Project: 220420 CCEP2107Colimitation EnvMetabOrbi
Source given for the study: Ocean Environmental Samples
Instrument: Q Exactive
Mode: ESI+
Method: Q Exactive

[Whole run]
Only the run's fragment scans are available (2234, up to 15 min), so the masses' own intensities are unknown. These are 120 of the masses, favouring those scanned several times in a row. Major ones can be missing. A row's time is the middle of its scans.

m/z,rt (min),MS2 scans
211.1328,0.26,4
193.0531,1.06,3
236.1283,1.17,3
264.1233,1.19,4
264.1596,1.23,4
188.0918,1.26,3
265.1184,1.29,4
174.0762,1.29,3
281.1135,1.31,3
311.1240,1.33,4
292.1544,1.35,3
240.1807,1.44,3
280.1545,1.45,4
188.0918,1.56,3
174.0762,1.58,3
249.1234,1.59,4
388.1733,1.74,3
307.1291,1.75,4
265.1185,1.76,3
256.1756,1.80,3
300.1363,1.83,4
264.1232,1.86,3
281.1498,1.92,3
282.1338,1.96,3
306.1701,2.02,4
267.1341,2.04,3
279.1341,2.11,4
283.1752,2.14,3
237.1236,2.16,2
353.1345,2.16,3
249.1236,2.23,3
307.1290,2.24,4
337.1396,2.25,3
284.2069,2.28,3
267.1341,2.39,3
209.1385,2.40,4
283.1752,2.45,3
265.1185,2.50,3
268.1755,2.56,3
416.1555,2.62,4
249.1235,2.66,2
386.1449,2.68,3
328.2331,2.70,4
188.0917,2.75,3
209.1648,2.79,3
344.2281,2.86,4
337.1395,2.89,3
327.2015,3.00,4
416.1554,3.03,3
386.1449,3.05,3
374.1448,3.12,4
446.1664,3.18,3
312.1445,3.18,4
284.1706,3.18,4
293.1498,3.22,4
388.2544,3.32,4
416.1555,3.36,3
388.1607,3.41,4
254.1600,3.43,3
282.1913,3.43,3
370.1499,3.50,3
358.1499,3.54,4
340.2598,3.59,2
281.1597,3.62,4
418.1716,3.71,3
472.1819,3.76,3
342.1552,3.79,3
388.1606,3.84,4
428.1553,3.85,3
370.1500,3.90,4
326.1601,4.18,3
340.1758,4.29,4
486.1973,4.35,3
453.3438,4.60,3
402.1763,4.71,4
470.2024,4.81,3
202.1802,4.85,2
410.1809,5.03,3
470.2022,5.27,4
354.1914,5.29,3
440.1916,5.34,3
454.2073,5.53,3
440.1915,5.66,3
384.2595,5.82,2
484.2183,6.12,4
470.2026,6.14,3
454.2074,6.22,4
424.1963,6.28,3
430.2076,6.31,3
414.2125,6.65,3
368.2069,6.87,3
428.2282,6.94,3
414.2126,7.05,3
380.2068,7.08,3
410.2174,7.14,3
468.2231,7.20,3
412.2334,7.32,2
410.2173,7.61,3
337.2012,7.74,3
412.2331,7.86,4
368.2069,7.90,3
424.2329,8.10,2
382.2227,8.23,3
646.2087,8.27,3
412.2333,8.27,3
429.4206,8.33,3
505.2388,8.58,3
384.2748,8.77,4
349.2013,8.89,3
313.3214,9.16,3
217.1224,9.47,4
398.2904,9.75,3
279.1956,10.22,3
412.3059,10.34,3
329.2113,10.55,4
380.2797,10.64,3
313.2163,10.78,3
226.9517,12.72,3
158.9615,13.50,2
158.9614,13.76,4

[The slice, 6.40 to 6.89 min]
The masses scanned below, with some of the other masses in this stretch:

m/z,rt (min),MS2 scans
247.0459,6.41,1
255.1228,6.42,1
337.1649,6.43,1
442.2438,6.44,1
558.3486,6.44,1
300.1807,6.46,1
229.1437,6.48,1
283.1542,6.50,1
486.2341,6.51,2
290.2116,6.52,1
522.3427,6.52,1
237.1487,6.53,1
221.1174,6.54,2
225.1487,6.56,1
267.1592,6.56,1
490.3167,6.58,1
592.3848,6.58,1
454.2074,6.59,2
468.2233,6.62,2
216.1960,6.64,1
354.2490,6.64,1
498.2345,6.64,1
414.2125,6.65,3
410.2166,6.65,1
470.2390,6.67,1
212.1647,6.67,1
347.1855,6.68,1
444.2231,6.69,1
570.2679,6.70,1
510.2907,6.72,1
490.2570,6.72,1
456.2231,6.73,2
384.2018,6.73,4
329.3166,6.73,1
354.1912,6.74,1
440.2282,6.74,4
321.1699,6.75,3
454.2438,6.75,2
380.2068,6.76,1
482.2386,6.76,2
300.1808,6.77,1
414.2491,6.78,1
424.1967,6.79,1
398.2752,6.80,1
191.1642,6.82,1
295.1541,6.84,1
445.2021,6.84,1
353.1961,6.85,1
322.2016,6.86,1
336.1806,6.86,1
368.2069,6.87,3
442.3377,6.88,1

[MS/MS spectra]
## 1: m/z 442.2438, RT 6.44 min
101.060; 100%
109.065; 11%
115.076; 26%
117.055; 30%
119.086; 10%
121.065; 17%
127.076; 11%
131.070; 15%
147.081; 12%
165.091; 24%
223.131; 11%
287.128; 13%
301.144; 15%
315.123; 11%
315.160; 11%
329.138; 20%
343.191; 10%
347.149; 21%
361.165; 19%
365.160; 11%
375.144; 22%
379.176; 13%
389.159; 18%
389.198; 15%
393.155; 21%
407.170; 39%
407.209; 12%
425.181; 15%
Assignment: Ion formula probably C22H36NO8+.

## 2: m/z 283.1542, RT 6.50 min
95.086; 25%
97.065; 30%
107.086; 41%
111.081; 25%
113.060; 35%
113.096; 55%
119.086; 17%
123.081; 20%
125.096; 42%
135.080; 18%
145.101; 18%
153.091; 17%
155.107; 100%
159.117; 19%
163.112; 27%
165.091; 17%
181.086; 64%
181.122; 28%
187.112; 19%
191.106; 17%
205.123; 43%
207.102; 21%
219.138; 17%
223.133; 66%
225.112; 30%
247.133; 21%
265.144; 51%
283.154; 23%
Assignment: Fragments: 223.133 C13H19O3+, 181.086 C10H13O3+, 155.107 C9H15O2+. The ion is C15H23O5+.

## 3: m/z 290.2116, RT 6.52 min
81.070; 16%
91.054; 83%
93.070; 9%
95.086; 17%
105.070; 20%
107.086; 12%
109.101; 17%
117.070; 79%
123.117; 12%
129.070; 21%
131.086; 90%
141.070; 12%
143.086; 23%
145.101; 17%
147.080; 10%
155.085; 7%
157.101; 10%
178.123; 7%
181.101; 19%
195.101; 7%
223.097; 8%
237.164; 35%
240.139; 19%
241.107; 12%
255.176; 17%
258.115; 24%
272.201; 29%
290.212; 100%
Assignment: The ion is C18H28NO2+.

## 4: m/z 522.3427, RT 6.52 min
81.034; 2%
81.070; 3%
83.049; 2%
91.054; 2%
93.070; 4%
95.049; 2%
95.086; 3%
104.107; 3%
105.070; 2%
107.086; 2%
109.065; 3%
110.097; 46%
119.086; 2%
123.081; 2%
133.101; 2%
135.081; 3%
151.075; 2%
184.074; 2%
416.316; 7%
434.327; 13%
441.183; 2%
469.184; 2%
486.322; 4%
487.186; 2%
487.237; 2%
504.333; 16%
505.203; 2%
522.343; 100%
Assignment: Fragments: 504.333 C29H46NO6+, 110.097 C7H12N+. The ion is C29H48NO7+.

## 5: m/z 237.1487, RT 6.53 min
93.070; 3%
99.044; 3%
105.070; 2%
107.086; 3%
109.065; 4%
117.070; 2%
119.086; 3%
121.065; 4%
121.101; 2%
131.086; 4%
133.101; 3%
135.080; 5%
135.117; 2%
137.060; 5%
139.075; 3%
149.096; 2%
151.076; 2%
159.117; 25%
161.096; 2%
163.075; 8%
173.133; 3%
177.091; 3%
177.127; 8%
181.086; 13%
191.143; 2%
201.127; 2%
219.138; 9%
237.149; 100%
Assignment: Assigned product ions: 181.086 C10H13O3+, 159.117 C12H15+. C14H21O3+; most likely C14H20O3 as [M+H]+. No structure assigned.

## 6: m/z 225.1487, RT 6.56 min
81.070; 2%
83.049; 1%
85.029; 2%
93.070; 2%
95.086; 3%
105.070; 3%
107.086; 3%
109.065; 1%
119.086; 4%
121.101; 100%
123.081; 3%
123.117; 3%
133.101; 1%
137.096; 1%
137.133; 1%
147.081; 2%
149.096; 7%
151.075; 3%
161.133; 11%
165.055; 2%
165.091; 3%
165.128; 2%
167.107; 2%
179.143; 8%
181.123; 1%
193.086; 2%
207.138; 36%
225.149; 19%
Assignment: Assigned ions: 207.138 C13H19O2+, 161.133 C12H17+, 121.101 C9H13+. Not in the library, but it fragments like 2-Methyl-3-methoxy-4-phenylbutyric acid (COC(Cc1ccccc1)C(C)C(=O)O) offset by +16.0313 = +CH4. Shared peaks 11, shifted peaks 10. So [M+H]+ of C13H20O3. The formula is firmer than the structure.

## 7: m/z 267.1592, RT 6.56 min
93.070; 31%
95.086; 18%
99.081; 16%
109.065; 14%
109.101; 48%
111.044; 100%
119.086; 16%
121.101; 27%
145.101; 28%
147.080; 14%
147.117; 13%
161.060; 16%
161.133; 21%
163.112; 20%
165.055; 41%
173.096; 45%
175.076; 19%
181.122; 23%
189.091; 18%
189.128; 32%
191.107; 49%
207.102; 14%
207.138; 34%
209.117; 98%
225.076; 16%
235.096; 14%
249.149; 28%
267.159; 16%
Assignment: Fragment formulas: 209.117 C12H17O3+, 191.107 C12H15O2+, 111.044 C6H7O2+, 109.101 C8H13+. The ion is C15H23O4+.

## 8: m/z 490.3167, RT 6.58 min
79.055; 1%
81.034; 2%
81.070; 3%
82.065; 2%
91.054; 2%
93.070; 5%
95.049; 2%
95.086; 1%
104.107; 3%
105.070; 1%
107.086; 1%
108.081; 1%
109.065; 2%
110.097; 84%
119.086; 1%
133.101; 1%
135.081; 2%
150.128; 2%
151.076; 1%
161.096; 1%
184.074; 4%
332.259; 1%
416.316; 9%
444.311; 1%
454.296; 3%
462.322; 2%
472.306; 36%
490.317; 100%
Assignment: Fragment formulas: 472.306 C28H42NO5+, 416.316 C26H42NO3+, 110.097 C7H12N+. The ion is C28H44NO6+.

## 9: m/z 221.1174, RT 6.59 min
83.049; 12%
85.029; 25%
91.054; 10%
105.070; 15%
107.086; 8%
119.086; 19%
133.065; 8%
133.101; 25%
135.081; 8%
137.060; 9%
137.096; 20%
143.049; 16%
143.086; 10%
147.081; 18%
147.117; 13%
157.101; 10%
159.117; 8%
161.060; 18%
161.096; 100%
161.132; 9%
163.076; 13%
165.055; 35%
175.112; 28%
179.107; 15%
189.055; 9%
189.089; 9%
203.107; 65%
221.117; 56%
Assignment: The ion is C13H17O3+.

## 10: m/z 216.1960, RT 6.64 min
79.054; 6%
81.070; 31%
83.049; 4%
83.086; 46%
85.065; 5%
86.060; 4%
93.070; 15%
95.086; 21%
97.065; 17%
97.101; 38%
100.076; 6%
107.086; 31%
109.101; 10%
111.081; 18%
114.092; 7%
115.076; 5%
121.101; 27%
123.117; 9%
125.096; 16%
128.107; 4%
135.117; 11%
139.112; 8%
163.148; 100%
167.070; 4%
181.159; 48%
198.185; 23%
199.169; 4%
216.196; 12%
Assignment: The ion is C12H26NO2+.

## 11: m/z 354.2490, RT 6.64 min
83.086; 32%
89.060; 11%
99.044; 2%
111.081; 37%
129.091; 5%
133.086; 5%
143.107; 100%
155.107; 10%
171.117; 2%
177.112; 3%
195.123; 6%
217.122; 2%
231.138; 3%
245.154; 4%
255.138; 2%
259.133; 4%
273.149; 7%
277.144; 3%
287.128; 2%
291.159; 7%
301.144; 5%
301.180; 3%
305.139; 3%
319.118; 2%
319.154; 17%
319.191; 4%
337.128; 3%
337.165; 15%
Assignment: C16H36NO7+; most likely C16H32O7 as [M+NH4]+. No structure assigned.

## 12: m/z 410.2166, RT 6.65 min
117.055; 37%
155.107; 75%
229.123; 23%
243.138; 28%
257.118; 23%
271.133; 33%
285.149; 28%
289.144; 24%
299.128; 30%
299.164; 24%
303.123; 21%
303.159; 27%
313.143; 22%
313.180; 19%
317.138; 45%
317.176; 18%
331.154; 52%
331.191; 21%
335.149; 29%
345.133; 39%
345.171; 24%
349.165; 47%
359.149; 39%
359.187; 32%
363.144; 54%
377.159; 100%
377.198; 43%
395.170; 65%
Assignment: C21H32NO7+; most likely C21H28O7 as [M+NH4]+. No structure assigned. A better scan would help confirm this.

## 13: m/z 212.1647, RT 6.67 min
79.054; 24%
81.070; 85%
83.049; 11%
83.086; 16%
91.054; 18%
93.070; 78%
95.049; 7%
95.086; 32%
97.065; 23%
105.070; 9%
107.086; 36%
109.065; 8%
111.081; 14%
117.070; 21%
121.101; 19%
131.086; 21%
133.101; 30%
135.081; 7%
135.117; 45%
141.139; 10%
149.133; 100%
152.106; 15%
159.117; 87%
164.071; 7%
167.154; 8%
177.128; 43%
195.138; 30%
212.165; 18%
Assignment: Assigned ions: 159.117 C12H15+, 149.133 C11H17+, 93.070 C7H9+, 81.070 C6H9+. The ion is C12H22NO2+.

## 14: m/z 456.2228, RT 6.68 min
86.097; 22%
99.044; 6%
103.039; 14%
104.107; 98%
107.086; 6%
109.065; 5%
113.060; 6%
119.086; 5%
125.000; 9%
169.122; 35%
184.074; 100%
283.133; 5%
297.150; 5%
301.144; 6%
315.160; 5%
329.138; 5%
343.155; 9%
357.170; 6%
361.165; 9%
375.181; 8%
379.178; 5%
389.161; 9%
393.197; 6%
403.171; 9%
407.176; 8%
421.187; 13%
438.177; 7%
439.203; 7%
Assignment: Formula candidates: C22H34NO9+, score 0.59. If C22H34NO9+: peaks explained: 389.161 C21H25O7+, 375.181 C21H27O6+, 361.165 C20H25O6+, 343.155 C20H23O5+, 169.122 C10H17O2+, 103.039 C4H7O3+.

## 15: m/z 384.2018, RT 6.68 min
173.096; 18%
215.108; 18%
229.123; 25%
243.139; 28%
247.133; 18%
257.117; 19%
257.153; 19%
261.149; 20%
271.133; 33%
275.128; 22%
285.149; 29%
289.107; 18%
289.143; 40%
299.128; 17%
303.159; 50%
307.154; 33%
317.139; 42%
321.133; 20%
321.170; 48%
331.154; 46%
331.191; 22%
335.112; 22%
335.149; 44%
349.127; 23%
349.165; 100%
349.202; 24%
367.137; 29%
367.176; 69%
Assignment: Peaks explained: 367.176 C19H27O7+, 349.165 C19H25O6+, 335.149 C18H23O6+, 331.154 C19H23O5+, 321.170 C18H25O5+, 303.159 C18H23O4+. C19H30NO7+; most likely C19H26O7 as [M+NH4]+. No structure assigned.

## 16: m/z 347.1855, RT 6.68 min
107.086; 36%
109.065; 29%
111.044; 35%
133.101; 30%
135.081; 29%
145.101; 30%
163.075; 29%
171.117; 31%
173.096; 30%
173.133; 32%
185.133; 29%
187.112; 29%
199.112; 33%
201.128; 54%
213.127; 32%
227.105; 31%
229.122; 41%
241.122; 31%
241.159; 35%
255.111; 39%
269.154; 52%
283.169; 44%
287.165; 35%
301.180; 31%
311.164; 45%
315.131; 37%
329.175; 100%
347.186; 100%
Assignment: The ion is C20H27O5+.

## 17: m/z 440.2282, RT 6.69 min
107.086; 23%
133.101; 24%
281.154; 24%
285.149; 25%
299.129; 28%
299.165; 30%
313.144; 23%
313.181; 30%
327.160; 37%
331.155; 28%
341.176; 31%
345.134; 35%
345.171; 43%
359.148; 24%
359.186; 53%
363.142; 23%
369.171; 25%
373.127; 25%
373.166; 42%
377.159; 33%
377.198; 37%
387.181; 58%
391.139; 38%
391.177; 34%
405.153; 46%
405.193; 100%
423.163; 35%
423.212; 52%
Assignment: C22H34NO8+; most likely C22H30O8 as [M+NH4]+. No structure assigned.

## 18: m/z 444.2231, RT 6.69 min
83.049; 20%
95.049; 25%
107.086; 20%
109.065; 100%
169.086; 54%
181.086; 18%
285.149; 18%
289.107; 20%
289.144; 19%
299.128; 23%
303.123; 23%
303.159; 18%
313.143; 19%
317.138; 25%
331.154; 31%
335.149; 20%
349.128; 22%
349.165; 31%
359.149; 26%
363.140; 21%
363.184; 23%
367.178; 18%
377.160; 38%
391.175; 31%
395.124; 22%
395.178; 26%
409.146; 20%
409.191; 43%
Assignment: C21H34NO9+; most likely C21H30O9 as [M+NH4]+. No structure assigned.

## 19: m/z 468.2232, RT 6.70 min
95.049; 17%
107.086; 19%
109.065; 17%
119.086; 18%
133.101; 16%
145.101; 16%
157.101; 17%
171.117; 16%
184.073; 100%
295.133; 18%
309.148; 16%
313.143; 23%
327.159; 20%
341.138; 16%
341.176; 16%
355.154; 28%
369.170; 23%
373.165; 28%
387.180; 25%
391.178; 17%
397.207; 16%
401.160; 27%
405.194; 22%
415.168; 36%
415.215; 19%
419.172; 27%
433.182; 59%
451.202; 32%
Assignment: By mass alone: 157.101 C12H13+, 119.086 C9H11+, 109.065 C7H9O+, 107.086 C8H11+, 95.049 C6H7O+.

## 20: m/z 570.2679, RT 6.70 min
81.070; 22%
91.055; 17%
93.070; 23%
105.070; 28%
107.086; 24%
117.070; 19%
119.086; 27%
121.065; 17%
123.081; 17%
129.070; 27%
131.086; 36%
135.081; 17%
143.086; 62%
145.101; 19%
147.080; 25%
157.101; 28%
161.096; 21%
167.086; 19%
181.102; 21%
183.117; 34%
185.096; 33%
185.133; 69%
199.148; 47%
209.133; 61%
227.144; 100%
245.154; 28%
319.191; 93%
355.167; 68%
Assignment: Formula candidates: C29H41NNaO9+, score 0.23. By mass alone: 157.101 C12H13+, 143.086 C11H11+, 131.086 C10H11+, 119.086 C9H11+, 105.070 C8H9+.

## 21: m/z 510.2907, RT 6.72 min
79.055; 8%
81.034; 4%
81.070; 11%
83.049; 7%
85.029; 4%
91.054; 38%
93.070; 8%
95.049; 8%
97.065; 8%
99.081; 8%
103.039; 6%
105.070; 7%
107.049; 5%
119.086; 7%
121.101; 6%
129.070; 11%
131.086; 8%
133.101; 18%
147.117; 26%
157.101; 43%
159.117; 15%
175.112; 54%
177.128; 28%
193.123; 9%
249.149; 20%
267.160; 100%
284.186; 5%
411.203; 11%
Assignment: Ion formula probably C23H44NO11+.

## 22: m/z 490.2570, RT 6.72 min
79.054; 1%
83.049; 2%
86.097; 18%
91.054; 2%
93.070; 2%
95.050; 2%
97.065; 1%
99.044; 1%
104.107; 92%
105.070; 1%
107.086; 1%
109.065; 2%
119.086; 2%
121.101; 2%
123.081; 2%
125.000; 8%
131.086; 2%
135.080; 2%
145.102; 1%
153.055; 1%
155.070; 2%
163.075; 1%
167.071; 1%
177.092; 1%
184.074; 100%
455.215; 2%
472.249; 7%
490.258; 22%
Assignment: Formula candidates: C23H41NO8P+, score 0.87. Top candidate: [M+H]+ of C23H40NO8P. By mass alone: 104.107 C5H14NO+, 86.097 C5H12N+.

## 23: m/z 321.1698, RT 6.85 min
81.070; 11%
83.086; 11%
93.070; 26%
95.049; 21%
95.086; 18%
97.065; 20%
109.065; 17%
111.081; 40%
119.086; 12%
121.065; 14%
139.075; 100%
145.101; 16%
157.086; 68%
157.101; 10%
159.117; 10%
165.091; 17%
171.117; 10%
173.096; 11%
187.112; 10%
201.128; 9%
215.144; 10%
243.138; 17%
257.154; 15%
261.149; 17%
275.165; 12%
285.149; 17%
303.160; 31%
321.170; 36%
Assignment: Peaks explained: 303.160 C18H23O4+, 157.086 C8H13O3+, 139.075 C8H11O2+, 111.081 C7H11O+. The ion is C18H25O5+.

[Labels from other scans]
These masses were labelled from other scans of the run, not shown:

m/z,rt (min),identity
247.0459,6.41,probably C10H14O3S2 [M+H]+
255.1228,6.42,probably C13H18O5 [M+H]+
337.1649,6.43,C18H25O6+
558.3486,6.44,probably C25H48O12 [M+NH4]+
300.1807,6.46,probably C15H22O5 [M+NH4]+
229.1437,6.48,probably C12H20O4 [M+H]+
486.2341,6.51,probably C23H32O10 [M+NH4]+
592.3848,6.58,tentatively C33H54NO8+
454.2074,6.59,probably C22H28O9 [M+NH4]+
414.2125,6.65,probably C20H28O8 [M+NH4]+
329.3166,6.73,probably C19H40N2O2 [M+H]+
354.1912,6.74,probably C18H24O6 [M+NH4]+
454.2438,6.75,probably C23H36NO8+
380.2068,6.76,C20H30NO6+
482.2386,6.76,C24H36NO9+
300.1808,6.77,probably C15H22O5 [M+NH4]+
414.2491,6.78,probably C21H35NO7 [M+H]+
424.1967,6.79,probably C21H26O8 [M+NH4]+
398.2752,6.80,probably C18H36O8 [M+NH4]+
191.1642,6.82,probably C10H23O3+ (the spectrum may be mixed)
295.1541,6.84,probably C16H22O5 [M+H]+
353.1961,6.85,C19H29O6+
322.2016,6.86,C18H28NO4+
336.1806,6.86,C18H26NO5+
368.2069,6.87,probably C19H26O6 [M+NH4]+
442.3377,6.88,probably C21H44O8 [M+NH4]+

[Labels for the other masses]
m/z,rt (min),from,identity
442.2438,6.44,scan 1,tentatively C22H36NO8+
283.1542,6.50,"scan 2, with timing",probably [M+H]+ of the molecule that gives 300.1807 (C15H22O5)
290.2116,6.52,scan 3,C18H28NO2+
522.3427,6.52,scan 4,C29H48NO7+
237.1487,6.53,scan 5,probably C14H20O3 [M+H]+
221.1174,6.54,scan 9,C13H17O3+
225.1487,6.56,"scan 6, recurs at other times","probably C13H20O3 [M+H]+ (perhaps background, or a peak's tail)"
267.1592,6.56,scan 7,C15H23O4+
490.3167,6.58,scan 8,C28H44NO6+
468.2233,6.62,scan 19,not assigned
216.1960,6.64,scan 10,C12H26NO2+
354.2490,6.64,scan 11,probably C16H32O7 [M+NH4]+
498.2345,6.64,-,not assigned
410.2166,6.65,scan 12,probably C21H28O7 [M+NH4]+
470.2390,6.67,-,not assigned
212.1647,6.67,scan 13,C12H22NO2+
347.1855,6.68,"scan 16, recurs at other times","C20H27O5+ (perhaps background, or a peak's tail)"
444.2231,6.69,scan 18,probably C21H30O9 [M+NH4]+
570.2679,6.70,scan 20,not assigned
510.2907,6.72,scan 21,tentatively C23H44NO11+
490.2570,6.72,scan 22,not assigned
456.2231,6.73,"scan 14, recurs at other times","not assigned (perhaps background, or a peak's tail)"
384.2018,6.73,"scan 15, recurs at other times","probably C19H26O7 [M+NH4]+ (perhaps background, or a peak's tail)"
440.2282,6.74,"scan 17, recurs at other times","probably C22H30O8 [M+NH4]+ (perhaps background, or a peak's tail)"
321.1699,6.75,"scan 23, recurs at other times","C18H25O5+ (perhaps background, or a peak's tail)"
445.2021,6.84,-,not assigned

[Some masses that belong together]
- At 6.46 min, 2 masses probably come from one molecule, C15H22O5: 300.1807 [M+NH4]+ and 283.1542 [M+H]+.